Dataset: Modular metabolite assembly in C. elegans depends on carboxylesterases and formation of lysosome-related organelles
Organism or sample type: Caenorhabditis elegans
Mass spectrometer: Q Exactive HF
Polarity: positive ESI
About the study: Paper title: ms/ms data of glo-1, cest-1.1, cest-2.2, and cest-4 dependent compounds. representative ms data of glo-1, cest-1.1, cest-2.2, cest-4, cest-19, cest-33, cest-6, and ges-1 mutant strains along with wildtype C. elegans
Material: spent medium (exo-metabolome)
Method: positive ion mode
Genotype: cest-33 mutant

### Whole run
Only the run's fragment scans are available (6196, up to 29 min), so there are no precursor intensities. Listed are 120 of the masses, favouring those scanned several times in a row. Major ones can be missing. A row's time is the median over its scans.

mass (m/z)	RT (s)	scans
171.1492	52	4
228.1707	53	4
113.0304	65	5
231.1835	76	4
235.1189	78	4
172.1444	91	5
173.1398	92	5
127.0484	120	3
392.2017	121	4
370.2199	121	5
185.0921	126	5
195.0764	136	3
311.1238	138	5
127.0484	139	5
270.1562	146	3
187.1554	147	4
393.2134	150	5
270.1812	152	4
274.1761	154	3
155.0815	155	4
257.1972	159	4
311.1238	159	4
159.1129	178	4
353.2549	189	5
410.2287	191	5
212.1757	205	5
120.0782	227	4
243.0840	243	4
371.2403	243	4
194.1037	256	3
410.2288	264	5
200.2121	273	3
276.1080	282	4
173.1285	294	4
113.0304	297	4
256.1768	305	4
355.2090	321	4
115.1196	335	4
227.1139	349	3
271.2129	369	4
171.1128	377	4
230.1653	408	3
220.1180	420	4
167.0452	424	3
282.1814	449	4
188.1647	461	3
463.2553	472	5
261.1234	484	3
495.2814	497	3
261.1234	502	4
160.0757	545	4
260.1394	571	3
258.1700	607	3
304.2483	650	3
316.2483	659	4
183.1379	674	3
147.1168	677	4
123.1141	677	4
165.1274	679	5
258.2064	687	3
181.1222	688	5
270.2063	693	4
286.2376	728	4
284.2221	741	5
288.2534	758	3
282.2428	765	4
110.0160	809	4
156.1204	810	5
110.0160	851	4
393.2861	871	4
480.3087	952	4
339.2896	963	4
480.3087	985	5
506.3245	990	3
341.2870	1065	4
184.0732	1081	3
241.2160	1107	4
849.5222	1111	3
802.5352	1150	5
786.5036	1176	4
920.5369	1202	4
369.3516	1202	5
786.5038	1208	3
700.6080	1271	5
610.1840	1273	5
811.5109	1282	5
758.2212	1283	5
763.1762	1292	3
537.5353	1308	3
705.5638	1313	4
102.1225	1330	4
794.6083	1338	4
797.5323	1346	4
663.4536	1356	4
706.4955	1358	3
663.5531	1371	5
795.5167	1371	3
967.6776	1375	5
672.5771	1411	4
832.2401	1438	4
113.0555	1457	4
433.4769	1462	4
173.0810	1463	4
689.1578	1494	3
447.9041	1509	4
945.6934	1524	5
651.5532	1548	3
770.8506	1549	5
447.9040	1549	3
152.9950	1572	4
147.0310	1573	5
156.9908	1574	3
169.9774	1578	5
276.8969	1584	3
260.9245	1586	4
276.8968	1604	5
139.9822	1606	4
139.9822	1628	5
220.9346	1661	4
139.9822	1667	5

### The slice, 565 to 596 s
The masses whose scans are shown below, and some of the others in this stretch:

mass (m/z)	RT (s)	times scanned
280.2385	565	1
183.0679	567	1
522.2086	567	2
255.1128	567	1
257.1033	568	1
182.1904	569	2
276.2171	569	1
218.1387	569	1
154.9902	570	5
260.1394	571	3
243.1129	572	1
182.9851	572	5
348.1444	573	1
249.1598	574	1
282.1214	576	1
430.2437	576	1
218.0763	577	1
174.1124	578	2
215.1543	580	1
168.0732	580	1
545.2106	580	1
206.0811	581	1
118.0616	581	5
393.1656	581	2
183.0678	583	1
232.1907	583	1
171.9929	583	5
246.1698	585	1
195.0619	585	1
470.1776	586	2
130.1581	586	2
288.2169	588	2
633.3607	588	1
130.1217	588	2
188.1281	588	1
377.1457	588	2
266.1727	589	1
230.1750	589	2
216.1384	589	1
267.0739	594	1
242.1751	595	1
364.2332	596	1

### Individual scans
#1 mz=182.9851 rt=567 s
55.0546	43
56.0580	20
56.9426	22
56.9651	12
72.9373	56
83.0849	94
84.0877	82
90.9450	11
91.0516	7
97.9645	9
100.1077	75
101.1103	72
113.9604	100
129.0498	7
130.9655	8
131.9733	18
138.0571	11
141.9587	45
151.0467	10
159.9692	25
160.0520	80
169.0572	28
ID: Reads as inorganic or metal-containing ion. This scan alone may not settle the call. Estimated probability 0.78.

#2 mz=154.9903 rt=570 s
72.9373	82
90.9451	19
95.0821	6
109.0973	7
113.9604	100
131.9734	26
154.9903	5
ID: Reads as inorganic or metal-containing ion. Estimated probability 0.80.

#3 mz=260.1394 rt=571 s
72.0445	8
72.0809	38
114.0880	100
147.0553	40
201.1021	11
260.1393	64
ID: C14H18N3O2+; most likely C14H17N3O2 as [M+H]+. No structure assigned.

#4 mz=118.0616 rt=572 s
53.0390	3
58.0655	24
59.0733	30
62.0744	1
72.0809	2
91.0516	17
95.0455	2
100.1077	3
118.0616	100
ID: Mass differences fit HCN to 91.0516.

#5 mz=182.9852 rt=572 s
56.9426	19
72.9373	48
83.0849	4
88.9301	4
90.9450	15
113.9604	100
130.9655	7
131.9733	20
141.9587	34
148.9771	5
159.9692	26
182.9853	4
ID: Reads as inorganic or metal-containing ion. Estimated probability 0.80.

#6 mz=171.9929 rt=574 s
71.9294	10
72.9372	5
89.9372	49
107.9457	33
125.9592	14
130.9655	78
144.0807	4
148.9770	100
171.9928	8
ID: Reads as inorganic or metal-containing ion. Estimated probability 0.80.

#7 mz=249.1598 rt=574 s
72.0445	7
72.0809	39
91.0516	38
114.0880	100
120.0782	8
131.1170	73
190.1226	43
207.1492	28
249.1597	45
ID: C14H21N2O2+; most likely C14H20N2O2 as [M+H]+. No structure assigned. Estimated probability 1.00. Class: Benzene and substituted derivatives.
Ranked candidates for C14H20N2O2 [M+H]+:
- N-(4-acetamidobutyl)-2-phenylacetamide, CC(=O)NCCCCNC(=O)Cc1ccccc1 (in silico): 22%
- none of these: 78%
Peak assignments:
- 72.0445 C3H6NO+
- 72.0809 C4H10N+
- 131.1170 C6H15N2O+
- 190.1226 C12H16NO+ loss of C2H5NO
- 207.1492 C12H19N2O+ loss of C2H2O
- 249.1597 precursor

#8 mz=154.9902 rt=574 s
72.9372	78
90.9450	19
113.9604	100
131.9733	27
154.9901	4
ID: Reads as inorganic or metal-containing ion. Estimated probability 0.80.

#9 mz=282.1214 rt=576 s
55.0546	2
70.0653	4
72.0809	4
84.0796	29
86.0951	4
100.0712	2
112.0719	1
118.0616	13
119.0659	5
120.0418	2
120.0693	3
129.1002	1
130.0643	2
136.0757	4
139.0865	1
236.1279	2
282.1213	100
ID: Appears at about the same time as scan 3, and the two masses fit one molecule, C14H17N3O2, as [M+H]+ there and [M+Na]+ here. That would make the ion C14H17N3NaO2+.
Peak assignments:
- 55.0546 C4H7+
- 70.0653 C4H8N+
- 72.0809 C4H10N+
- 84.0796 C5H10N+
- 86.0951 C5H12N+
- 120.0418 C5H7NNaO+
- 130.0643 C9H8N+
- 136.0757 C8H10NO+
- 139.0865 C7H11N2O+
- 282.1213 precursor

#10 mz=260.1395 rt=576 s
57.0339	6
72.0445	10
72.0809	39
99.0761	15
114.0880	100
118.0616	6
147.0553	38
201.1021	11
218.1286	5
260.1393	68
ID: Tentative composition C14H18N3O2+.

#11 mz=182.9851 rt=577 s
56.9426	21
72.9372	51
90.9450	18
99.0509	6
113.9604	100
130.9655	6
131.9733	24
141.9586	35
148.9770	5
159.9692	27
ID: Reads as inorganic or metal-containing ion. Estimated probability 0.80.

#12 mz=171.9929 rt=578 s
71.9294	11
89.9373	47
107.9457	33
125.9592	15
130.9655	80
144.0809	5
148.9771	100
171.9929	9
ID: Reads as inorganic or metal-containing ion. Estimated probability 0.80.

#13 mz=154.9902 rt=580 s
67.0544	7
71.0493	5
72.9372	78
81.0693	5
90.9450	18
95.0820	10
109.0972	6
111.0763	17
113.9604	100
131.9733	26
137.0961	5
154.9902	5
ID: Reads as inorganic or metal-containing ion. Estimated probability 0.80.

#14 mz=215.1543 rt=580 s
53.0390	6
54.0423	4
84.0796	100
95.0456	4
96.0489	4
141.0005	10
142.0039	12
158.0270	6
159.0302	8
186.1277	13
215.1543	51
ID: Tentative composition C14H19N2+. Estimated probability 0.68.
Ranked candidates:
- Pyrrocaine, Cc1cccc(C)c1NC(=O)CN1CCCC1 as [M+H-H2O]+: 10%
- 2-piperidin-4-yl-1H-isoquinoline, C1=CN(C2CCNCC2)Cc2ccccc21 as [M+H]+: 6%
- 2-(piperidin-2-ylmethyl)-3H-indole, c1ccc2c(c1)CC(CC1CCCCN1)=N2 as [M+H]+: 4%
- none of these: 80%
Peak assignments:
- 53.0390 C4H5+
- 84.0796 C5H10N+
- 186.1277 C13H16N+ loss of CH3N
- 215.1543 precursor

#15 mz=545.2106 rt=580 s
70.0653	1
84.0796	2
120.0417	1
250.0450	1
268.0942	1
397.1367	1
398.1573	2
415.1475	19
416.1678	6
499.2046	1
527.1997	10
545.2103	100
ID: Tentative formulas, best first: C25H34N2NaO10+ 0.89. Top candidate: [M+Na]+ of C25H34N2O10. Assuming C25H34N2NaO10+: peaks explained: 527.1997 C25H32N2NaO9+, 499.2046 C24H32N2NaO8+, 416.1678 C22H26NO7+, 415.1475 C21H23N2O7+, 398.1573 C22H24NO6+, 397.1367 C19H22N2NaO6+, 268.0942 C14H15NNaO3+, 120.0417 C5H7NNaO+, 84.0796 C5H10N+, 70.0653 C4H8N+.

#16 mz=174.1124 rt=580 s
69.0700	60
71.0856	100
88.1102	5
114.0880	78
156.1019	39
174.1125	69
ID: C8H16NO3+; most likely C8H15NO3 as [M+H]+. No structure assigned. This scan alone may not settle the call. Estimated probability 0.71.
Peak assignments:
- 69.0700 C5H9+
- 71.0856 C5H11+
- 156.1019 C8H14NO2+ loss of H2O
- 174.1125 precursor

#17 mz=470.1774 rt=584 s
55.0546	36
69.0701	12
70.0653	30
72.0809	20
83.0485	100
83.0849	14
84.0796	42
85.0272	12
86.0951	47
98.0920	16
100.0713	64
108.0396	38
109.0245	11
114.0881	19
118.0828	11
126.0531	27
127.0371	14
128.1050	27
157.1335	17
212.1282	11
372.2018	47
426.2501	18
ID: Fragments with one fitting formula: 83.0849 C6H11+, 83.0485 C5H7O+, 72.0809 C4H10N+, 70.0653 C4H8N+, 69.0701 C5H9+.

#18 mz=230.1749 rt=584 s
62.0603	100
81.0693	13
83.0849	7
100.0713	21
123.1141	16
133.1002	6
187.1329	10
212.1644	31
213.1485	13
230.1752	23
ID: C12H24NO3+; most likely C12H23NO3 as [M+H]+. No structure assigned. Estimated probability 0.96. Class: Organonitrogen compounds.
Peak assignments:
- 62.0603 C2H8NO+
- 81.0693 C6H9+
- 83.0849 C6H11+
- 133.1002 C10H13+
- 187.1329 C10H19O3+ loss of C2H5N
- 212.1644 C12H22NO2+ loss of H2O
- 213.1485 C12H21O3+ loss of NH3
- 230.1752 precursor

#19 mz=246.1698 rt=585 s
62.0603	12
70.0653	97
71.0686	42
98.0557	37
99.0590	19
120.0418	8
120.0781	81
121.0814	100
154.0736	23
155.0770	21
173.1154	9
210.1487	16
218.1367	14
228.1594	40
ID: Tentative composition C12H24NO4+.

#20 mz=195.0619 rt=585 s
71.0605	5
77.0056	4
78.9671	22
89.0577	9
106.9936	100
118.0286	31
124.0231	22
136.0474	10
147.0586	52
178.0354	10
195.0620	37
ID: Tentative composition C6H15N2OS2+. This spectrum alone may not be enough to confirm it. Estimated probability 0.83.
Peak assignments:
- 71.0605 C3H7N2+
- 77.0056 C2H5OS+
- 78.9671 CH3S2+
- 147.0586 C5H11N2OS+ loss of CH4S
- 178.0354 C6H12NOS2+ loss of NH3
- 195.0620 precursor

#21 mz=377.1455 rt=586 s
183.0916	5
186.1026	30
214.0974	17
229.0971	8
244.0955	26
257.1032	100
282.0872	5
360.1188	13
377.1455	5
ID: Riboflavin, Cc1cc2nc3c(=O)[nH]c(=O)nc-3n(CC(O)C(O)C(O)CO)c2cc1C or a close isomer (C17H20N4O6, [M+H]+). Estimated probability 0.92. Class: Pteridines and derivatives.
Ranked candidates for C17H20N4O6 [M+H]+:
- Riboflavin, Cc1cc2nc3c(=O)[nH]c(=O)nc-3n(CC(O)C(O)C(O)CO)c2cc1C: 41%
- none of these: 59%
Peak assignments:
- 183.0916 C12H11N2+
- 186.1026 C11H12N3+
- 214.0974 C12H12N3O+
- 229.0971 C13H13N2O2+
- 244.0955 C14H14NO3+
- 257.1032 C13H13N4O2+
- 282.0872 C15H12N3O3+
- 377.1455 precursor

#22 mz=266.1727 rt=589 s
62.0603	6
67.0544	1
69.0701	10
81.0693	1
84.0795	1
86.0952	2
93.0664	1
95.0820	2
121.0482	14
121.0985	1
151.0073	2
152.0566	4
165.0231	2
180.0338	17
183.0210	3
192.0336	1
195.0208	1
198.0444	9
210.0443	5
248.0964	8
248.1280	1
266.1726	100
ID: Tentative composition C13H25NNaO3+. This ion alone may not settle the call.

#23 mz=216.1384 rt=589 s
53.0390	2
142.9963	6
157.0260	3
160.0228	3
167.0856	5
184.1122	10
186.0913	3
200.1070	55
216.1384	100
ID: C14H18NO+; most likely C14H17NO as [M+H]+. No structure assigned. Estimated probability 0.84.
Peak assignments:
- 53.0390 C4H5+
- 167.0856 C13H11+
- 184.1122 C13H14N+ loss of CH4O
- 186.0913 C12H12NO+ loss of C2H6
- 200.1070 C13H14NO+ loss of CH4
- 216.1384 precursor

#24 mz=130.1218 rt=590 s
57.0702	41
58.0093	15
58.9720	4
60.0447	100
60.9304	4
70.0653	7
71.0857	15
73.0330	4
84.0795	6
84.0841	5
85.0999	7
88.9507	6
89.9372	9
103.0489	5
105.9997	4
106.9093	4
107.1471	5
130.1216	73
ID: Fragments with one fitting formula: 71.0857 C5H11+, 70.0653 C4H8N+.

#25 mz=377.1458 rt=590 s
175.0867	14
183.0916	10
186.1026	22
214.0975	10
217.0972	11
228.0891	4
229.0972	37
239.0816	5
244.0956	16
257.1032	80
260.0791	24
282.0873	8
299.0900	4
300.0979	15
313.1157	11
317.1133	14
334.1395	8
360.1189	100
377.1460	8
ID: The ion is C17H21N4O6+. Estimated probability 1.00. Class: Pteridines and derivatives.
Peak assignments:
- 175.0867 C10H11N2O+
- 183.0916 C12H11N2+
- 186.1026 C11H12N3+
- 214.0975 C12H12N3O+
- 217.0972 C12H13N2O2+
- 229.0972 C13H13N2O2+
- 239.0816 C14H11N2O2+
- 244.0956 C14H14NO3+
- 257.1032 C13H13N4O2+
- 260.0791 C13H12N2O4+•
- 334.1395 C16H20N3O5+ loss of HNCO
- 377.1460 precursor

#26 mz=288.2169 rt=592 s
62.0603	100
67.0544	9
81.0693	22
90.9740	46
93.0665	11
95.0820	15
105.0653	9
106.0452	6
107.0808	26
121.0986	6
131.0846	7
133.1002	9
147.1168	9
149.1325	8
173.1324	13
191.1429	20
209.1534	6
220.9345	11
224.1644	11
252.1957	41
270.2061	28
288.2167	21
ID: The ion is C15H30NO4+. Estimated probability 1.00.
Peak assignments:
- 62.0603 C2H8NO+
- 67.0544 C5H7+
- 81.0693 C6H9+
- 131.0846 C10H11+
- 133.1002 C10H13+
- 147.1168 C11H15+
- 149.1325 C11H17+
- 173.1324 C13H17+
- 191.1429 C13H19O+
- 209.1534 C13H21O2+
- 224.1644 C13H22NO2+
- 252.1957 C15H26NO2+ loss of 2 H2O
- 270.2061 C15H28NO3+ loss of H2O
- 288.2167 precursor

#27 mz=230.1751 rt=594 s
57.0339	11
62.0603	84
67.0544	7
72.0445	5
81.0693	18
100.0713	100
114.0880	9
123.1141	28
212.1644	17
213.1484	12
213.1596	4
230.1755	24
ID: C12H24NO3+; most likely C12H23NO3 as [M+H]+. No structure assigned. Estimated probability 0.92.
Peak assignments:
- 57.0339 C3H5O+
- 62.0603 C2H8NO+
- 67.0544 C5H7+
- 72.0445 C3H6NO+
- 81.0693 C6H9+
- 212.1644 C12H22NO2+ loss of H2O
- 213.1484 C12H21O3+ loss of NH3
- 230.1755 precursor

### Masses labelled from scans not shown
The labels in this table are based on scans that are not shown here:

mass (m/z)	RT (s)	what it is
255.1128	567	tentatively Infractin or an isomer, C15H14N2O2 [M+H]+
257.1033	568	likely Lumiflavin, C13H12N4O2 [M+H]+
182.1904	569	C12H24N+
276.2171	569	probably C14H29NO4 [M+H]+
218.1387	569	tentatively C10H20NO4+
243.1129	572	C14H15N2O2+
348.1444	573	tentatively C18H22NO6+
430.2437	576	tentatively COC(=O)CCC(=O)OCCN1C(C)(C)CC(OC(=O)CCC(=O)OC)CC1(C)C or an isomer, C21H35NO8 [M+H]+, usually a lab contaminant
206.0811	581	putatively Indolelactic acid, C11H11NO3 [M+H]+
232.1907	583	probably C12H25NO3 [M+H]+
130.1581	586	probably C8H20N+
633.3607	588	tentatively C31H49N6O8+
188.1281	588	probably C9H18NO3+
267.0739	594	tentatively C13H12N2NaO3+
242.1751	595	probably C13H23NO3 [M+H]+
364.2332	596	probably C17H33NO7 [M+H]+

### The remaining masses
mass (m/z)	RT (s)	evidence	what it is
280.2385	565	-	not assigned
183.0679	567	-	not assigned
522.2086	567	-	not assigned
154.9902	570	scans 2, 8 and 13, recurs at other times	probably an inorganic or metal-containing ion (perhaps background, or a peak's tail)
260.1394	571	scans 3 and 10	probably C14H17N3O2 [M+H]+
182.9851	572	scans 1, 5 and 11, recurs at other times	probably an inorganic or metal-containing ion (perhaps background, or a peak's tail)
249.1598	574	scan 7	probably C14H20N2O2 [M+H]+
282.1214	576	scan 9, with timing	probably [M+Na]+ of the molecule that gives 260.1394 (C14H17N3O2)
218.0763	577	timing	probably [M+2Na-H]+ of the molecule that gives 174.1124 (C8H15NO3)
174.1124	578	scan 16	probably C8H15NO3 [M+H]+
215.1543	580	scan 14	tentatively C14H19N2+
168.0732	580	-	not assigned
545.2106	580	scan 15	not assigned
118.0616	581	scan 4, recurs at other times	not assigned (perhaps background, or a peak's tail)
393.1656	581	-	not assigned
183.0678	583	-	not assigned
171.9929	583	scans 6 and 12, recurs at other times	probably an inorganic or metal-containing ion (perhaps background, or a peak's tail)
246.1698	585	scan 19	tentatively C12H24NO4+
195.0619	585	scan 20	tentatively C6H15N2OS2+
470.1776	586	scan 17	not assigned
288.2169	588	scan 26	C15H30NO4+
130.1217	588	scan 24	not assigned
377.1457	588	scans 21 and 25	Riboflavin or an isomer, C17H20N4O6 [M+H]+
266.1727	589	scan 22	tentatively C13H25NNaO3+
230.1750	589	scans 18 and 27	probably C12H23NO3 [M+H]+
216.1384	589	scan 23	probably C14H17NO [M+H]+

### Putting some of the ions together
- At 571 s, 2 masses probably come from one molecule, C14H17N3O2: 260.1394 [M+H]+ and 282.1214 [M+Na]+.
- At 578 s, 2 masses probably come from one molecule, C8H15NO3: 174.1124 [M+H]+ and 218.0763 [M+2Na-H]+.